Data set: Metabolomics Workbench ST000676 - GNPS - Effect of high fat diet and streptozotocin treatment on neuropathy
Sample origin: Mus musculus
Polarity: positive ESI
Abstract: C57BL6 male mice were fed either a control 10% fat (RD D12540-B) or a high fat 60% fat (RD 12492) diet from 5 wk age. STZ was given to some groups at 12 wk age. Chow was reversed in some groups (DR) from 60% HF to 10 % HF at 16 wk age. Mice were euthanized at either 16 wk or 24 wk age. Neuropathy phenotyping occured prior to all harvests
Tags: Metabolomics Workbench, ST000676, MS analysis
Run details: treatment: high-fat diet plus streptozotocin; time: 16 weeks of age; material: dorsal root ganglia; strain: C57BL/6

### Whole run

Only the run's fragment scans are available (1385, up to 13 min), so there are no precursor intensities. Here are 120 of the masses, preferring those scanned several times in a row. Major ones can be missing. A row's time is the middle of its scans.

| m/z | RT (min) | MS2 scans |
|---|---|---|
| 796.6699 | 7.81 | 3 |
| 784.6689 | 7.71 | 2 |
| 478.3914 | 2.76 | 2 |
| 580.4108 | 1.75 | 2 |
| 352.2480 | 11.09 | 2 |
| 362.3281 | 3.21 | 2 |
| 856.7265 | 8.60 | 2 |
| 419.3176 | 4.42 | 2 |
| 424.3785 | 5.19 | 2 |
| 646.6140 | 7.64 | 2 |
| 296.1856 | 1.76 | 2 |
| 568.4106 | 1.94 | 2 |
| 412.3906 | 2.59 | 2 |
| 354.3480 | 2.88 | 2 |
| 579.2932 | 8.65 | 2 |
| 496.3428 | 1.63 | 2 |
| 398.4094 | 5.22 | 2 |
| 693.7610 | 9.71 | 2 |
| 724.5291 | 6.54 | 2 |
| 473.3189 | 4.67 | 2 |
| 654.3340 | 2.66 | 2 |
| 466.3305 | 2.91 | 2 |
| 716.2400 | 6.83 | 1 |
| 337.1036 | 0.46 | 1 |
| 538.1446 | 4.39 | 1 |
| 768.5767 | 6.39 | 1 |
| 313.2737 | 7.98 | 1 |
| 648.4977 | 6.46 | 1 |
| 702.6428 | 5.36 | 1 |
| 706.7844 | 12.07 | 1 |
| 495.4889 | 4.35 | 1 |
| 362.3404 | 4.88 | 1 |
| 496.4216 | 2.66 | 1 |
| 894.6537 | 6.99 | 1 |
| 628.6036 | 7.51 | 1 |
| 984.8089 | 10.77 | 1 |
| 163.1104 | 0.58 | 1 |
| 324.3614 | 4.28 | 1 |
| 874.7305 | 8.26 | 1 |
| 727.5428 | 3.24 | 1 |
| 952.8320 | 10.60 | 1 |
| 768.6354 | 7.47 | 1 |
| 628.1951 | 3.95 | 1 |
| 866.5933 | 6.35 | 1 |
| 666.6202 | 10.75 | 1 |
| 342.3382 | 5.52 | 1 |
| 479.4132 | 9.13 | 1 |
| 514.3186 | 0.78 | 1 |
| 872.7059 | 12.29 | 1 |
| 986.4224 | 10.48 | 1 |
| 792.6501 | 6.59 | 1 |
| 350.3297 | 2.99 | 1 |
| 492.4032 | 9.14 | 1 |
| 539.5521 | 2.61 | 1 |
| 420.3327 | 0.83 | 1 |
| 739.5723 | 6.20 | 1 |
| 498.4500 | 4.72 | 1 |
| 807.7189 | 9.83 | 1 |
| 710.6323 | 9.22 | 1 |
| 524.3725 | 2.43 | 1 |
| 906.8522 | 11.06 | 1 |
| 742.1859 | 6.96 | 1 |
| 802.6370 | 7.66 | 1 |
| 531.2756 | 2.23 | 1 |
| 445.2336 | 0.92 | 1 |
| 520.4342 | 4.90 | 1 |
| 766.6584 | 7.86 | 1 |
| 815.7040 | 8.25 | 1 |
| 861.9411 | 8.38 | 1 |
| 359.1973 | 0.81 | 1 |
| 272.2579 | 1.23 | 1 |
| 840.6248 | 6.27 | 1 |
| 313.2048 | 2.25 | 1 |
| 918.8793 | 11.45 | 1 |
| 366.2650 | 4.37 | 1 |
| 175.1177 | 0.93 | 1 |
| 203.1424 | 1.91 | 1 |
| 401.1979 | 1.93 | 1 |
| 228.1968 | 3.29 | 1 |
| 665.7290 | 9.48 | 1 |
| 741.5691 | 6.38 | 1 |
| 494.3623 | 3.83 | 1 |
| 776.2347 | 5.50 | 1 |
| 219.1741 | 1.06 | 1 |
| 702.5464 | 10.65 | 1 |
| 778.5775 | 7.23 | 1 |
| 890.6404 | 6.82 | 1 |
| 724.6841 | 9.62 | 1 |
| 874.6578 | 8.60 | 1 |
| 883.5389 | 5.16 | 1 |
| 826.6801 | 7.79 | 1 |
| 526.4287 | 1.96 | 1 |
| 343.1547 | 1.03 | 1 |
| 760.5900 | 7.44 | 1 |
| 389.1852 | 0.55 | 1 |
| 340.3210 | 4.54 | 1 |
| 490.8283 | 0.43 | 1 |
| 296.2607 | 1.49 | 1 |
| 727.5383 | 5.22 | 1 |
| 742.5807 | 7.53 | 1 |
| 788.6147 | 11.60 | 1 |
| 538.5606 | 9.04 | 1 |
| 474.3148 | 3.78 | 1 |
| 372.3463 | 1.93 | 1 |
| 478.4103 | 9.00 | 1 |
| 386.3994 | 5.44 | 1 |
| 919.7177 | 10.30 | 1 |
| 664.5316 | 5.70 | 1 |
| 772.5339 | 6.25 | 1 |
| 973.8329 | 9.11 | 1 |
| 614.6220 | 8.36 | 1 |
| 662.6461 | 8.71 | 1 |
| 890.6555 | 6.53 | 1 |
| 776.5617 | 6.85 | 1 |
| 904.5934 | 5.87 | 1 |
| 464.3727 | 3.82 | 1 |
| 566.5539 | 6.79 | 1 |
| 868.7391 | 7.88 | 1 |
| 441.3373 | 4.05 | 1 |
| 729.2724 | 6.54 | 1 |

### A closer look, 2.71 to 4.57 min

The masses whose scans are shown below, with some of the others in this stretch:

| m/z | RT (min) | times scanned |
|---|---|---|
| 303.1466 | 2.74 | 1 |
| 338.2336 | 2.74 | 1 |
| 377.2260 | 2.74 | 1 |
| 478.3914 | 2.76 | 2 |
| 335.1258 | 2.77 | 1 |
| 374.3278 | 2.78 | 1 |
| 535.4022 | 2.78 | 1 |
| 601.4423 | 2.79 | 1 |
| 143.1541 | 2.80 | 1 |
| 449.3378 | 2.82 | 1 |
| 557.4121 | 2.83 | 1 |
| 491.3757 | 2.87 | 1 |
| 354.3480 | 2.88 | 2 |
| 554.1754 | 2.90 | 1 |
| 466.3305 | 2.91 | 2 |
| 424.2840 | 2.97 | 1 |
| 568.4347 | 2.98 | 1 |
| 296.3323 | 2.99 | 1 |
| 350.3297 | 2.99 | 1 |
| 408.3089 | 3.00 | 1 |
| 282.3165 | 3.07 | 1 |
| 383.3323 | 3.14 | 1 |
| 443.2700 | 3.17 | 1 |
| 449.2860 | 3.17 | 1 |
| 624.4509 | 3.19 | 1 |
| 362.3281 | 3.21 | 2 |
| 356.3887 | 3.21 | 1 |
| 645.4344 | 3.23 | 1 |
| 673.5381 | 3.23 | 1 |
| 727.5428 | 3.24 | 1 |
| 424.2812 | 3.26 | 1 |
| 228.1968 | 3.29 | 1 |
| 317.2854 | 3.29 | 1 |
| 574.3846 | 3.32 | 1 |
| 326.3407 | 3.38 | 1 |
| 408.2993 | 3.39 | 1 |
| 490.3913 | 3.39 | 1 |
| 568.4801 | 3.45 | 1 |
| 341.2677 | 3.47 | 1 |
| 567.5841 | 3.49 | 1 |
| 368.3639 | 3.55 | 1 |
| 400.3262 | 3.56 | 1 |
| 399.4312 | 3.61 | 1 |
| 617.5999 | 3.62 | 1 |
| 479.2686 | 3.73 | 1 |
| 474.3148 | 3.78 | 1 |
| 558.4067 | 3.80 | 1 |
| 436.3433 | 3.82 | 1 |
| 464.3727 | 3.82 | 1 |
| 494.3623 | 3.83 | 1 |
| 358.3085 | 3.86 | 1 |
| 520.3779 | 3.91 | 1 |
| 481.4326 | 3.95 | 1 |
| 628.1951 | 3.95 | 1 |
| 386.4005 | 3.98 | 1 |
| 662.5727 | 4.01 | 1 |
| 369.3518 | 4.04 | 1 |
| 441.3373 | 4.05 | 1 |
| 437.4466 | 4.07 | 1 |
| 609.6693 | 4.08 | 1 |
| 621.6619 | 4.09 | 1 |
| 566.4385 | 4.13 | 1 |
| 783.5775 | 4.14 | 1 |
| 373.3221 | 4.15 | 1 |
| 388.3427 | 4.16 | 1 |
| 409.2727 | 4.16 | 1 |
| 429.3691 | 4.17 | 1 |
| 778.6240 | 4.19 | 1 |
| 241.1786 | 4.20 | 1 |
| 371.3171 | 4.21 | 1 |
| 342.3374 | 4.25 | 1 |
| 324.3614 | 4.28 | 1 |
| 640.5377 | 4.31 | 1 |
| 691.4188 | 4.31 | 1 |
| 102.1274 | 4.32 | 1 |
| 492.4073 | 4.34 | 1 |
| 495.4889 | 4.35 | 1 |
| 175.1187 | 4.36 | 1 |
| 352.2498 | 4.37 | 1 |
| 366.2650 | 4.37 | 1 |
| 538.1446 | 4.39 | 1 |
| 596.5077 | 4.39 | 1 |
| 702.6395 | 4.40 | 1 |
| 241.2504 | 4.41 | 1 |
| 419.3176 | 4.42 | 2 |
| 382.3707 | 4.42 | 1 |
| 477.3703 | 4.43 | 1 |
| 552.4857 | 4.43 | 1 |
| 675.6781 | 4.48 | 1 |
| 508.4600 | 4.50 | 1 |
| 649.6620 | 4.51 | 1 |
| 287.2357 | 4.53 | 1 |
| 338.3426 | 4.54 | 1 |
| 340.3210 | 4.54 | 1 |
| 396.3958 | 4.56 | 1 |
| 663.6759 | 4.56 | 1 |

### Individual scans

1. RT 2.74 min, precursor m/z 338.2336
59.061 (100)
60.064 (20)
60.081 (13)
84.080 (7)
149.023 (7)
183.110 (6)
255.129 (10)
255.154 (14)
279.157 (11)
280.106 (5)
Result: By mass alone: 84.080 C5H10N+, 60.081 C3H10N+, 59.061 C2H7N2+. Formula: undetermined. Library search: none.

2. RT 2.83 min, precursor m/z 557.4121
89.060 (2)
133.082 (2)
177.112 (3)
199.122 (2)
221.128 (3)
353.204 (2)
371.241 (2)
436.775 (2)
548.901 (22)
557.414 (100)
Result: By mass alone: 89.060 C4H9O2+. Formula: undetermined. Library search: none.

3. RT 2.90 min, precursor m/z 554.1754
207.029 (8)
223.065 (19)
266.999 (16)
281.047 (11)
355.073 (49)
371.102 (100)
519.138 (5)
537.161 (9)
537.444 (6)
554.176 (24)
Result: Likely siloxane background ion.

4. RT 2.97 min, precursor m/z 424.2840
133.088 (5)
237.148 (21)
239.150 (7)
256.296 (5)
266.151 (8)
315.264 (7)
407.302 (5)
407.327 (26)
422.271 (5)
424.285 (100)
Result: Best ion formula, uncertain: C27H38NO3+. A better scan would help confirm this.

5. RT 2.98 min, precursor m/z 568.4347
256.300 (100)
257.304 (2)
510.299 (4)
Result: Ranked ion formulas (unconfirmed): C29H63NO7P+ 0.29; C36H58NO4+ 0.09. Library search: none.

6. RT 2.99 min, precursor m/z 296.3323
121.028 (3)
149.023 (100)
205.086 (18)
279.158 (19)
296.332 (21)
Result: Best ion formula, uncertain: C20H42N+. This ion alone may not settle the call. Some main peaks are unassigned, so the spectrum may be mixed.

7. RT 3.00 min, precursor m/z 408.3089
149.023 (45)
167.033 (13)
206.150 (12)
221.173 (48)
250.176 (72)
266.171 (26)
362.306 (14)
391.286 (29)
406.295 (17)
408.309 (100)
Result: Best ion formula, uncertain: C22H43NNaO4+. This ion alone may not settle the call.

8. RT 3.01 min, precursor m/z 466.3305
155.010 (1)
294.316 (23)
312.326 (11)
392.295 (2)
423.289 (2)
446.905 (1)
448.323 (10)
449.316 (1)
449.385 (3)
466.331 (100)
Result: C23H49NO6P+; most likely C23H48NO6P as [M+H]+. No structure assigned.
Peaks: 466.331 C23H49NO6P+ (precursor) | 423.289 C21H44O6P+ loss of C2H5N | 312.326 C20H42NO+ | 294.316 C20H40N+

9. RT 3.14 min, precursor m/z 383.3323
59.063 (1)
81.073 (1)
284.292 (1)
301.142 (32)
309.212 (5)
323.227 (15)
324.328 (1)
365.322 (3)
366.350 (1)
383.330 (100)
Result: Best ion formula, uncertain: C27H43O+. This spectrum alone may not be enough to confirm it.

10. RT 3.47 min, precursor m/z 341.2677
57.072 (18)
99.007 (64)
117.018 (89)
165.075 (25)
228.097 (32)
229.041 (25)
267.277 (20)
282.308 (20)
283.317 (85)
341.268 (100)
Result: Composition C20H37O4+; not identified further. A better scan would help confirm this.

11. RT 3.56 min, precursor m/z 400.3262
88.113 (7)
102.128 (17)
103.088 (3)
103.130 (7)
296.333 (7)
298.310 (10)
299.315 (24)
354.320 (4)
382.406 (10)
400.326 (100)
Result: Precursor loses CH2O2 to 354.320. By mass alone: 102.128 C6H16N+. Formula: undetermined. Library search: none.

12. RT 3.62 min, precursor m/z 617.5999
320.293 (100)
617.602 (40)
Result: Ranked ion formulas (unconfirmed): C40H77N2O2+ 0.82. If right, neutral C40H76N2O2, [M+H]+. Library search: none.

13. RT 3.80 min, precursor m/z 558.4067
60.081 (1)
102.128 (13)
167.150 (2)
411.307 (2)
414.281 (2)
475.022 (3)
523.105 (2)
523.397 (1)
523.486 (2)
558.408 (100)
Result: By mass alone: 102.128 C6H16N+, 60.081 C3H10N+. Formula: undetermined. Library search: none.

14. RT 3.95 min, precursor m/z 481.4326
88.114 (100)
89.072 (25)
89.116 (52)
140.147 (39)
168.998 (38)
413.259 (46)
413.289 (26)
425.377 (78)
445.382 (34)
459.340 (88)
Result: Formula: undetermined. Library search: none.

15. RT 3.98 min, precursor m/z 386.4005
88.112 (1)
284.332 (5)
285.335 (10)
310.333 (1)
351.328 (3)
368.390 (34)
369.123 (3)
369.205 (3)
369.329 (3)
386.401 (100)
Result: C24H52NO2+; most likely C24H51NO2 as [M+H]+. No structure assigned. A better scan would help confirm this.
Peaks: 386.401 C24H52NO2+ (precursor) | 368.390 C24H50NO+ loss of H2O | 284.332 C19H42N+ | 88.112 C5H14N+

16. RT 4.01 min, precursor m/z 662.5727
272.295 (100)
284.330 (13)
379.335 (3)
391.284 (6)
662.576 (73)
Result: Ranked ion formulas (unconfirmed): C41H76NO5+ 0.76. If C41H76NO5+: fragment formulas: 391.284 C24H39O4+, 284.330 C19H42N+, 272.295 C17H38NO+. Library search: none.

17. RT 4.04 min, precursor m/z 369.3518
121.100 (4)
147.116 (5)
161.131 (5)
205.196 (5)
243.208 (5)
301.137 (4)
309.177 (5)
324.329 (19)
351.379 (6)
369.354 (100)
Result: Best ion formula, uncertain: C27H45+. A better scan would help confirm this.

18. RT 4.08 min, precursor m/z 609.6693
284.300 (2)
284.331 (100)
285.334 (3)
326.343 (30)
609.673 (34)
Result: Ranked ion formulas (unconfirmed): C40H85N2O+ 0.18. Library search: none.

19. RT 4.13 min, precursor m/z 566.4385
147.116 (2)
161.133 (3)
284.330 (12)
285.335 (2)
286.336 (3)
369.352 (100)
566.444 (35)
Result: Best ion formula, uncertain: C33H60NO6+.
Ranked candidates for C33H56O6 [M+NH4]+: cholesteryl galactoside, CC(C)CCCC(C)C1CCC2C3CC=C4CC(OC5OC(CO)C(O)C(O)C5O)CCC4(C)C3CCC12C 0.46 | other 0.54
Peaks: 566.444 C33H60NO6+ (precursor) | 369.352 C27H45+ | 284.330 C19H42N+

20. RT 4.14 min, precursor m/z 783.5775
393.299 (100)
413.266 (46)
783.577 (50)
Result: C46H80NaO8+; most likely C46H80O8 as [M+Na]+. No structure assigned.
Peaks: 783.577 C46H80NaO8+ (precursor) | 413.266 C24H38NaO4+

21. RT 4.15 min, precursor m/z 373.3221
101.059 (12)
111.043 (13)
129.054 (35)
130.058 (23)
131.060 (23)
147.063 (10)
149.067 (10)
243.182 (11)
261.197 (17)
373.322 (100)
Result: By mass alone: 131.060 C8H7N2+. Formula: undetermined. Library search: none.

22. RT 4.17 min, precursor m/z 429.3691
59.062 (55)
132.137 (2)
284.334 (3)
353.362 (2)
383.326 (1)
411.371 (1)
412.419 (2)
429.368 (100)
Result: Best ion formula, uncertain: C24H49N2O4+. This ion alone may not settle the call.

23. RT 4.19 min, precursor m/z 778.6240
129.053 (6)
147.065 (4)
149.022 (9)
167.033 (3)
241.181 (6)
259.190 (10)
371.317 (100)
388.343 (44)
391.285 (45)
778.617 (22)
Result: Comes out with scan 20, and the two masses fit one molecule, C46H80O8, as [M+Na]+ there and [M+NH4]+ here. The ion is then C46H84NO8+.
Peaks: 778.617 C46H84NO8+ (precursor) | 391.285 C24H39O4+ | 388.343 C22H46NO4+ | 371.317 C22H43O4+ | 259.190 C14H27O4+ | 147.065 C6H11O4+

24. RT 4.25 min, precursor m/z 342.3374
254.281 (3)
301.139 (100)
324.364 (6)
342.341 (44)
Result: Best ion formula, uncertain: C21H44NO2+. Some main peaks are unassigned, so the spectrum may be mixed.

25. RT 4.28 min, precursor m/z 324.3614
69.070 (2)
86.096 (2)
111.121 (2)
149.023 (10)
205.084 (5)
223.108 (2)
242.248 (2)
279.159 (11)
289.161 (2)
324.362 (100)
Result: By mass alone: 86.096 C5H12N+, 69.070 C5H9+. Formula: undetermined. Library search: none.

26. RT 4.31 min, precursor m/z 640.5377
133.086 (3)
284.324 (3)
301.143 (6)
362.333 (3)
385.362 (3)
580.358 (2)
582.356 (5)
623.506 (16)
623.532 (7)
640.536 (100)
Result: Best ion formula, uncertain: C34H74NO9+. A better scan would help confirm this.

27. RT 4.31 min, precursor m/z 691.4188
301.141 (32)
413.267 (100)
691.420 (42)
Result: Best ion formula, uncertain: C40H60NaO8+.

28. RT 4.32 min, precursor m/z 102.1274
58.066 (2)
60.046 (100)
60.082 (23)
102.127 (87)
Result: Best ion formula, uncertain: C6H16N+.

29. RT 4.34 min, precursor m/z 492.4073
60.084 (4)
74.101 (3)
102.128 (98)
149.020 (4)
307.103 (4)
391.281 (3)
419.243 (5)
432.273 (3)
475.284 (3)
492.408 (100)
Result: By mass alone: 102.128 C6H16N+. Ranked ion formulas (unconfirmed): C30H54NO4+ 0.12. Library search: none.

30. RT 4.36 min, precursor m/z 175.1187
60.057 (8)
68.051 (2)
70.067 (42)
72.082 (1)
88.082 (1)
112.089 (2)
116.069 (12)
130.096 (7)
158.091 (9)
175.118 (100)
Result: Putatively Arginine (C6H14N4O2, [M+H]+): N=C(N)NCCCC(N)C(=O)O

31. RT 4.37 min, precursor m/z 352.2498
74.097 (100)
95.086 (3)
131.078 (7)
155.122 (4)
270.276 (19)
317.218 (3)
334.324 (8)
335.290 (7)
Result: Composition C20H34NO4+; not identified further. A better scan would help confirm this.
Peaks: 74.097 C4H12N+

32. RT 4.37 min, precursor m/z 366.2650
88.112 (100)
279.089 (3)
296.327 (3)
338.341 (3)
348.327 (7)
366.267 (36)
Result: Best ion formula, uncertain: C21H36NO4+.
Peaks: 366.267 C21H36NO4+ (precursor) | 88.112 C5H14N+

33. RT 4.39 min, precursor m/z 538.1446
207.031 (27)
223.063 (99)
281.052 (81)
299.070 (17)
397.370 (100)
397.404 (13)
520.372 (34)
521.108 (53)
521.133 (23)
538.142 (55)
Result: Likely siloxane background ion.

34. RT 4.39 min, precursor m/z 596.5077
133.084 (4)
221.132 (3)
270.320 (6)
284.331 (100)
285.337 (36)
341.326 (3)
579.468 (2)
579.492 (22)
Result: Best ion formula, uncertain: C32H70NO8+. A better scan would help confirm this.
Peaks: 284.331 C19H42N+

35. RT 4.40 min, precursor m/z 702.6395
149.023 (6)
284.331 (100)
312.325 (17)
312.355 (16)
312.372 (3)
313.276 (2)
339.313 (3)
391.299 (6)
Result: Ranked ion formulas (unconfirmed): C45H84NO4+ 0.40. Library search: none.

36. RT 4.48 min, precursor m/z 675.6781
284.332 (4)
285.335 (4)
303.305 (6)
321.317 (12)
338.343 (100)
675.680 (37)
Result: Composition C44H87N2O2+; not identified further.
Peaks: 675.680 C44H87N2O2+ (precursor) | 338.343 C22H44NO+ | 321.317 C22H41O+ | 303.305 C22H39+ | 284.332 C19H42N+

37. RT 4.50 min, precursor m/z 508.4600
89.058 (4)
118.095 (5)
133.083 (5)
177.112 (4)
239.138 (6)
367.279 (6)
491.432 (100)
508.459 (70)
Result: [M+NH4]+ of C28H58O6; a weak lead is 2-[2-[2-[2-(2-octadecoxyethoxy)ethoxy]ethoxy]ethoxy]ethanol, CCCCCCCCCCCCCCCCCCOCCOCCOCCOCCOCCO or something close to it.
Peaks: 508.459 C28H62NO6+ (precursor) | 491.432 C28H59O6+ loss of NH3

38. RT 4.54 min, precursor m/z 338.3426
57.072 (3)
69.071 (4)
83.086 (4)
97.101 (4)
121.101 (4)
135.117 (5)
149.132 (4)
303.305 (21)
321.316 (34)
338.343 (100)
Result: C22H43NO, seen as [M+H]+: FA 22:1 amide.
Peaks: 338.343 C22H44NO+ (precursor) | 321.316 C22H41O+ loss of NH3 | 303.305 C22H39+ loss of H2O + NH3 | 149.132 C11H17+ | 135.117 C10H15+ | 121.101 C9H13+ | 97.101 C7H13+ | 83.086 C6H11+

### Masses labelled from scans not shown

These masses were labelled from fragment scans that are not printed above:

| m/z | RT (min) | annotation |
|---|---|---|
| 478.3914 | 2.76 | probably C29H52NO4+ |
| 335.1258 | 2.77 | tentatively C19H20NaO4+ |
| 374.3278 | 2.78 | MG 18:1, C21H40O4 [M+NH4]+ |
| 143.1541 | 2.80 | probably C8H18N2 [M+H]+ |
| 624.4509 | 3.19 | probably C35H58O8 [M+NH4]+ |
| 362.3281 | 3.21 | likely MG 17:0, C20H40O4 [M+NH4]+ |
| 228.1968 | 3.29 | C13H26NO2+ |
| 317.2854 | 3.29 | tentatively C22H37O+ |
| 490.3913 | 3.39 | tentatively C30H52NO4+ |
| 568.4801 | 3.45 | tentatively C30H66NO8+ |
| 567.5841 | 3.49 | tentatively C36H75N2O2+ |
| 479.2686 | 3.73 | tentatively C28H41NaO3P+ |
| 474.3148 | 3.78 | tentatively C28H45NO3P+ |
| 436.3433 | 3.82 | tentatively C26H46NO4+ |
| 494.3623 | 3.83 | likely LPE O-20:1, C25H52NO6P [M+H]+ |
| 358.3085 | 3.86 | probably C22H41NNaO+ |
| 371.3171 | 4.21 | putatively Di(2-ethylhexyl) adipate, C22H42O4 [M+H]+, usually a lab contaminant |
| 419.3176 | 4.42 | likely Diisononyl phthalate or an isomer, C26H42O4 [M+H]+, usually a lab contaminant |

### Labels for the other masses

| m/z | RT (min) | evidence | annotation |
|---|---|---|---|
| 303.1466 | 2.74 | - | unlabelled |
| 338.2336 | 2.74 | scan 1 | unlabelled |
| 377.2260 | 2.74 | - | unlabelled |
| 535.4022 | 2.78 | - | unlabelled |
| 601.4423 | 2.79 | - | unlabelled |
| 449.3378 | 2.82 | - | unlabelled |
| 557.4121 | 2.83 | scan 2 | unlabelled |
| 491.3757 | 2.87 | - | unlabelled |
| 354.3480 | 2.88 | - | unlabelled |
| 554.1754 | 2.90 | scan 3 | probably a siloxane background ion |
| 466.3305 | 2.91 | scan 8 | probably C23H48NO6P [M+H]+ |
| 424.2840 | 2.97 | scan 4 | tentatively C27H38NO3+ |
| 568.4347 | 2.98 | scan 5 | unlabelled |
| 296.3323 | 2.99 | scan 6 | tentatively C20H42N+ (the spectrum may be mixed) |
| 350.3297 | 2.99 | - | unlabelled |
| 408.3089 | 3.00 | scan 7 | tentatively C22H43NNaO4+ |
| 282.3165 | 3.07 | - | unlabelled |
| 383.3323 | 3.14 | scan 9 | tentatively C27H43O+ |
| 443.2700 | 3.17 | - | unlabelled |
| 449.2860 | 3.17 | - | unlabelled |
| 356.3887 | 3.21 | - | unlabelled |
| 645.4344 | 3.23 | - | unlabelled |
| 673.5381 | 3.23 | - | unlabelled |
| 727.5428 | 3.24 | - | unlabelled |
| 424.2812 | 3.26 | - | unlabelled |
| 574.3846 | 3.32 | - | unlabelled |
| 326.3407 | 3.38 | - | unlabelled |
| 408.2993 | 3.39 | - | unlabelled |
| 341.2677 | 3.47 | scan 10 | probably C20H37O4+ |
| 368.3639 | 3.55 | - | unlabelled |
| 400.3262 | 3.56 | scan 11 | unlabelled |
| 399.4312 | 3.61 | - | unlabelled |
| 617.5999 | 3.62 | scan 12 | unlabelled |
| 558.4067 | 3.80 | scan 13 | unlabelled |
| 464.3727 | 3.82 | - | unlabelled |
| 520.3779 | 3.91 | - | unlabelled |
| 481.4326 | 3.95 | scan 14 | unlabelled |
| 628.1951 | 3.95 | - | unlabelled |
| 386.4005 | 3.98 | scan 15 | probably C24H51NO2 [M+H]+ |
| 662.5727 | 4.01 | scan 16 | unlabelled |
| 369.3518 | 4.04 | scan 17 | tentatively C27H45+ |
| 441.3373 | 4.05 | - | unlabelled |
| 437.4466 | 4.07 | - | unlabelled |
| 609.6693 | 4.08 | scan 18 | unlabelled |
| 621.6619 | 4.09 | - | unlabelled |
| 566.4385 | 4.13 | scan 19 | tentatively C33H60NO6+ |
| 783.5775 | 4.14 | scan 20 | probably C46H80O8 [M+Na]+ |
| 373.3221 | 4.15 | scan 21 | unlabelled |
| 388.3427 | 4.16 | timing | probably [M+NH4]+ of the molecule that gives 371.3171 (putatively Di(2-ethylhexyl) adipate), usually a lab contaminant |
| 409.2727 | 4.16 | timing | probably [M+K]+ of the molecule that gives 371.3171 (putatively Di(2-ethylhexyl) adipate), usually a lab contaminant |
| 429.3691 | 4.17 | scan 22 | tentatively C24H49N2O4+ |
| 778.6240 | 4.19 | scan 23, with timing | probably [M+NH4]+ of the molecule that gives 783.5775 (C46H80O8) |
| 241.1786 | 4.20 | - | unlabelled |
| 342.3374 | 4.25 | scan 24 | tentatively C21H44NO2+ (the spectrum may be mixed) |
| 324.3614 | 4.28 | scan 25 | unlabelled |
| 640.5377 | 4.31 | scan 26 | tentatively C34H74NO9+ |
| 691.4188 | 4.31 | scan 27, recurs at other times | tentatively C40H60NaO8+ (perhaps background, or a peak's tail) |
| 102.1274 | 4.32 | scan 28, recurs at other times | tentatively C6H16N+ (perhaps background, or a peak's tail) |
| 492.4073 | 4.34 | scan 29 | unlabelled |
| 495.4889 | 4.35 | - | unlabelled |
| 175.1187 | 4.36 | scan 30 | putatively Arginine, C6H14N4O2 [M+H]+ |
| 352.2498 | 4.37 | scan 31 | probably C20H34NO4+ |
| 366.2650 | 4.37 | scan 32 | tentatively C21H36NO4+ |
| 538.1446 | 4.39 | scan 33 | probably a siloxane background ion |
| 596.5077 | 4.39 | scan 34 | tentatively C32H70NO8+ |
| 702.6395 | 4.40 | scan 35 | unlabelled |
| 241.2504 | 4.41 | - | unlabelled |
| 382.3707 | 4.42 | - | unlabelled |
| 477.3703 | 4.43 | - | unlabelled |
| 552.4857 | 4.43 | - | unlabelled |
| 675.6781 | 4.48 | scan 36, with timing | probably [2M+H]+ of the molecule that gives 338.3426 (putatively FA 22:1 amide), usually a lab contaminant |
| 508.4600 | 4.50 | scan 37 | tentatively 2-[2-[2-[2-(2-octadecoxyethoxy)ethoxy]ethoxy]ethoxy]ethanol or an isomer, C28H58O6 [M+NH4]+, usually a lab contaminant |
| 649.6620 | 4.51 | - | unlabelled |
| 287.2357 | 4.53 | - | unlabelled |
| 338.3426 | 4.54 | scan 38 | putatively FA 22:1 amide, C22H43NO [M+H]+, usually a lab contaminant |
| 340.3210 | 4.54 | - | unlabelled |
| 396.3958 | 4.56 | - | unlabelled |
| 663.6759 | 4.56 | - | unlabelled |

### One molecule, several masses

- At 4.14 min, 2 masses probably come from one molecule, C46H80O8: 783.5775 [M+Na]+ and 778.6240 [M+NH4]+.
- At 4.21 min, 3 masses probably come from one molecule, putatively Di(2-ethylhexyl) adipate (C22H42O4), usually a lab contaminant: 371.3171 [M+H]+, 388.3427 [M+NH4]+ and 409.2727 [M+K]+.
- At 4.54 min, 2 masses probably come from one molecule, putatively FA 22:1 amide (C22H43NO), usually a lab contaminant: 338.3426 [M+H]+ and 675.6781 [2M+H]+.